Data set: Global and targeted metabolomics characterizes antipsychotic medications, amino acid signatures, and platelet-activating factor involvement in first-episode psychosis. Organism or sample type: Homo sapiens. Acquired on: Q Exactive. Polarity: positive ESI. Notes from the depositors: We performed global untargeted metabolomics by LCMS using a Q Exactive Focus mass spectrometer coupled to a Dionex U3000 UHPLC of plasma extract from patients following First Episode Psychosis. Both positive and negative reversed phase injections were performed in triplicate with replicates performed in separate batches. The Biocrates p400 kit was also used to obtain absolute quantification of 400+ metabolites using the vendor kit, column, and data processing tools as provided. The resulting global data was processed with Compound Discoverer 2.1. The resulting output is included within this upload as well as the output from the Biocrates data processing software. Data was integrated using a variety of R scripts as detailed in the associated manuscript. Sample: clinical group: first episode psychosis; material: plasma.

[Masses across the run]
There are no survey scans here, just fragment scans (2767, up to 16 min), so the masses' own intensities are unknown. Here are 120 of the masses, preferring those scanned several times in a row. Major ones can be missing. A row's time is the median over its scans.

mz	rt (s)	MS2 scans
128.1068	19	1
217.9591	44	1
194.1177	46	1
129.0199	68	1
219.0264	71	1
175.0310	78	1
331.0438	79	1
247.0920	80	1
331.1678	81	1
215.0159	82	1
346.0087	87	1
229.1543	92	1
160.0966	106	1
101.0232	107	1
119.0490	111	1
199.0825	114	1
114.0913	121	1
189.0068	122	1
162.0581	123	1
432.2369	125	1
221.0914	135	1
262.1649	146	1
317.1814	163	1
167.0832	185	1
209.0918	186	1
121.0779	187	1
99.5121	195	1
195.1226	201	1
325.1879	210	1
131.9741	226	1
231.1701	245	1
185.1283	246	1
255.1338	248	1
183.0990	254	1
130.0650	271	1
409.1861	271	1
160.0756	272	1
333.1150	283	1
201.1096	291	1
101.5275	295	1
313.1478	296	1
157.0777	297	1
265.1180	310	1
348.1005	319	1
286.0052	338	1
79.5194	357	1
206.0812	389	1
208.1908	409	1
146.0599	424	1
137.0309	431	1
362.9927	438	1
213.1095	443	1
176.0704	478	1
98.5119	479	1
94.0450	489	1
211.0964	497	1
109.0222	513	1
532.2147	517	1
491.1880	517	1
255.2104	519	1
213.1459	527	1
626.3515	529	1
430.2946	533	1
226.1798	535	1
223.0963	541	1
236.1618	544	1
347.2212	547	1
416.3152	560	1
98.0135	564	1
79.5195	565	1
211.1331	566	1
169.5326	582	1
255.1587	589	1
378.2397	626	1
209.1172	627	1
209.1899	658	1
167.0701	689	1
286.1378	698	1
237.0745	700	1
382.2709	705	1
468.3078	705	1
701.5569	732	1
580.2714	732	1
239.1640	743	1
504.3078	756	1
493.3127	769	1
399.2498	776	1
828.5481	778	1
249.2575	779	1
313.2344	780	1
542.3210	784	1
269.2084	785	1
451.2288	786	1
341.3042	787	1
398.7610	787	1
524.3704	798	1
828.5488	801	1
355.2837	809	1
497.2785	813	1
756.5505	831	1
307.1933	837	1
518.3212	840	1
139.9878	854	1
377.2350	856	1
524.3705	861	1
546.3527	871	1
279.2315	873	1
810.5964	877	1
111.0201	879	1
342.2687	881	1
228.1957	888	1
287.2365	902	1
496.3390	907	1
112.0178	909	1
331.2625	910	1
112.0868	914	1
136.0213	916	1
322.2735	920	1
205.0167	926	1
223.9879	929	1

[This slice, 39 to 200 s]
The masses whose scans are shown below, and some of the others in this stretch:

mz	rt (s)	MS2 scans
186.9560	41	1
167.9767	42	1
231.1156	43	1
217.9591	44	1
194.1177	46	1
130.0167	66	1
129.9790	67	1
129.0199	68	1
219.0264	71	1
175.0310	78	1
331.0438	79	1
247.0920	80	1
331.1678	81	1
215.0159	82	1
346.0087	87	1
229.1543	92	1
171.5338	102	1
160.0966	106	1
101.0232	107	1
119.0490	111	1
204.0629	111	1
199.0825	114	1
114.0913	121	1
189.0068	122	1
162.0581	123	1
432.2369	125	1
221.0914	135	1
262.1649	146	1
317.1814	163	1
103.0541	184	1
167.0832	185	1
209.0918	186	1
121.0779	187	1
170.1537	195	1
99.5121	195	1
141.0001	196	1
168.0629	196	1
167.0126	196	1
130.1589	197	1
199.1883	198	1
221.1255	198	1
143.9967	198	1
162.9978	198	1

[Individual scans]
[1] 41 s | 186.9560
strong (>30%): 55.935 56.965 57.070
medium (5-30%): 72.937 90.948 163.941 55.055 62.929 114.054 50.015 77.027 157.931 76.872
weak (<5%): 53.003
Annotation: Reads as inorganic or metal-containing ion. (p = 0.80)

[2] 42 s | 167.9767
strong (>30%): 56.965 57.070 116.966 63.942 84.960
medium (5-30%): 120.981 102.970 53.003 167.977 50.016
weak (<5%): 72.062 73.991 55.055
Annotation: Reads as inorganic or metal-containing ion. (p = 0.80)

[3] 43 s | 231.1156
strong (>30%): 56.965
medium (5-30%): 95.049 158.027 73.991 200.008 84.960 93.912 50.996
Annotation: Reads as inorganic or metal-containing ion. This scan alone may not settle the call. (p = 0.78)

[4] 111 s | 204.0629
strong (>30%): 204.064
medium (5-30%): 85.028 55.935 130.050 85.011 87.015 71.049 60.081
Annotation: Tyrosine, NC(Cc1ccc(O)cc1)C(=O)O; C9H11NO3, [M+Na]+. No standard was run. (p = 0.91) Likely class: Carboxylic acids and derivatives. Another ion of the same compound would help confirm this.

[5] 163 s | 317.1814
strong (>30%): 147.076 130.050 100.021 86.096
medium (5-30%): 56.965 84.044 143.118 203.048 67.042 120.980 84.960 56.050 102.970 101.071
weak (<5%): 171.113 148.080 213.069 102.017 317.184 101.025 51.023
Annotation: Assigned product ions: 147.076 C5H11N2O3+, 130.050 C5H8NO3+, 86.096 C5H12N+, 84.044 C4H6NO+. Likely formula C13H24N4O5 ([M+H]+, ion C13H25N4O5+). (p = 0.96).
Structure candidates for C13H24N4O5 [M+H]+, most likely first: 0.06 Gly-Leu-Gln, CC(C)CC(NC(=O)CN)C(=O)NC(CCC(N)=O)C(=O)O; 0.04 Gly-Ile-Gln, CCC(C)C(NC(=O)CN)C(=O)NC(CCC(N)=O)C(=O)O; 0.90 none of these

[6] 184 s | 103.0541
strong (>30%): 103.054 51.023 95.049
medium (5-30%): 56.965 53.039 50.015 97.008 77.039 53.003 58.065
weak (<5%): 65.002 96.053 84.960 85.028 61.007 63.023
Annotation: Assigned product ions: 53.039 C4H5+, 51.023 C4H3+. Ion formula C8H7+; adduct and structure open. (p = 0.98)

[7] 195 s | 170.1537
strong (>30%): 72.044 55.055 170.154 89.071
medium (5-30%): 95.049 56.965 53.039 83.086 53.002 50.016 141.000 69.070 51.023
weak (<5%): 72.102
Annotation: Fragment formulas: 72.044 C3H6NO+, 55.055 C4H7+. Likely formula C10H19NO ([M+H]+, ion C10H20NO+). (p = 0.80)

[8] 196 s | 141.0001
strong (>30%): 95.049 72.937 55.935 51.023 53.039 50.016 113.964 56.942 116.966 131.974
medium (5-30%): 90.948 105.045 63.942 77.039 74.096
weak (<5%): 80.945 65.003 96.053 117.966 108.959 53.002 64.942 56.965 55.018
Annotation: Fragment formulas: 77.039 C6H5+, 53.039 C4H5+, 51.023 C4H3+. Ion formula C6H5O2S+; adduct and structure open. Some main peaks are unassigned, so the spectrum may be mixed.

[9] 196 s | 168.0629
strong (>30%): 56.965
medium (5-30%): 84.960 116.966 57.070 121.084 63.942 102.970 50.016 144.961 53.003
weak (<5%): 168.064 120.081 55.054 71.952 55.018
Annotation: Ion formula C6H11NNaO3+; adduct and structure open. Another ion of the same compound would help confirm this. Some main peaks are unassigned, so the spectrum may be mixed.

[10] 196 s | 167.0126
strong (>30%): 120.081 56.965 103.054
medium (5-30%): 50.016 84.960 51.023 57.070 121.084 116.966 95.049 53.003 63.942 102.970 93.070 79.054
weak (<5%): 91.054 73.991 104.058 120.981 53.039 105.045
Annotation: Reads as inorganic or metal-containing ion. This scan alone may not settle the call. (p = 0.78)

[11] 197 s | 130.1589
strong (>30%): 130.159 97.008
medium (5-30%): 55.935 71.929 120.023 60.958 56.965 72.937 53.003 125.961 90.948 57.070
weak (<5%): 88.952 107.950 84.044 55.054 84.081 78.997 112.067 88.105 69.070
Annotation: Best ion formula, uncertain: C8H20N+. The call may need more than this one scan.

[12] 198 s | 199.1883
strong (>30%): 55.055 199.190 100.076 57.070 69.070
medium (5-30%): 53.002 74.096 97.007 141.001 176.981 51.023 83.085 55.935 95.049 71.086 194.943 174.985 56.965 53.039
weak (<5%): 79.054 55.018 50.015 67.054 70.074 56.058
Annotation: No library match. No confident formula. By mass alone: 74.096 C4H12N+.

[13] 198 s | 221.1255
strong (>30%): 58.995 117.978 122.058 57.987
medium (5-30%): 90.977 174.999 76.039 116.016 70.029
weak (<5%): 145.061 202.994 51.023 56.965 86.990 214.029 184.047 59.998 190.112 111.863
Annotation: Best ion formula, uncertain: C10H18N2NaO2+. Another ion of the same compound would help confirm this. Some main peaks are unassigned, so the spectrum may be mixed.

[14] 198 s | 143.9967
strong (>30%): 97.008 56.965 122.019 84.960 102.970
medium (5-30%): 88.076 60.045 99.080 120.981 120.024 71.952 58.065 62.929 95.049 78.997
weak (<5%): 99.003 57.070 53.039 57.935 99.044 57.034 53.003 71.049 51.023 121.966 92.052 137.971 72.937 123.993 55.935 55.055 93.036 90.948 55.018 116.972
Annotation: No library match. No confident formula.

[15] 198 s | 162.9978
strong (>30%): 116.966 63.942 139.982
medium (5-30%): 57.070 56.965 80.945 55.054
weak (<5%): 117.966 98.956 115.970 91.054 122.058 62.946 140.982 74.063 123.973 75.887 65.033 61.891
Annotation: Reads as inorganic or metal-containing ion. (p = 0.80)

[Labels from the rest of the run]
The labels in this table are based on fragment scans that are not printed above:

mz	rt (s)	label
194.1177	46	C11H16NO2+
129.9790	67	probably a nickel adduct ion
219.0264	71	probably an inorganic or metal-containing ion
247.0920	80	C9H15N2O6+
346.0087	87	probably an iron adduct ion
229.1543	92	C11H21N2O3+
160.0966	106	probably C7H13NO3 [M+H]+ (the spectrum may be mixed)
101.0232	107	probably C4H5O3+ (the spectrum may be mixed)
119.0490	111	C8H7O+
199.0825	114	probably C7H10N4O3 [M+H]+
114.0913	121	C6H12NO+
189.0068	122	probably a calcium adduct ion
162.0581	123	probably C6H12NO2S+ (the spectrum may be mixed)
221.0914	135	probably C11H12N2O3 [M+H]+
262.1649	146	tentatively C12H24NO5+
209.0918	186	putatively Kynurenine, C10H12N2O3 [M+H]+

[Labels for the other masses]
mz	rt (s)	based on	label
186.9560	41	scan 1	probably an inorganic or metal-containing ion
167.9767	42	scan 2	probably an inorganic or metal-containing ion
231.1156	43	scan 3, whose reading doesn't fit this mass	not assigned
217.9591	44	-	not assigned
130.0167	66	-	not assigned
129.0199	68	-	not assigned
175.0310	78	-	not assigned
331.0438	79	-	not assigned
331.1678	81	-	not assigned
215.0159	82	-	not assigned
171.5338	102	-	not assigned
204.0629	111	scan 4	likely Tyrosine, C9H11NO3 [M+Na]+
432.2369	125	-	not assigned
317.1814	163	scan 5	probably C13H24N4O5 [M+H]+
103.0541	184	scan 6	C8H7+
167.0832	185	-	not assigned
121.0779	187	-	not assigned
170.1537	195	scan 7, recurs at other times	probably C10H19NO [M+H]+ (perhaps background, or a peak's tail)
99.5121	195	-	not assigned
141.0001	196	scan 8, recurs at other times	probably C6H5O2S+ (the spectrum may be mixed) (perhaps background, or a peak's tail)
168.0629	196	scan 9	probably C6H11NNaO3+ (the spectrum may be mixed)
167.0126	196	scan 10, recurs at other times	probably an inorganic or metal-containing ion (perhaps background, or a peak's tail)
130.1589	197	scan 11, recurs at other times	tentatively C8H20N+ (perhaps background, or a peak's tail)
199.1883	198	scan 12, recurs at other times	not assigned (perhaps background, or a peak's tail)
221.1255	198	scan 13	tentatively C10H18N2NaO2+ (the spectrum may be mixed)
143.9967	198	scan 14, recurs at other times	not assigned (perhaps background, or a peak's tail)
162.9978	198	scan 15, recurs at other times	probably an inorganic or metal-containing ion (perhaps background, or a peak's tail)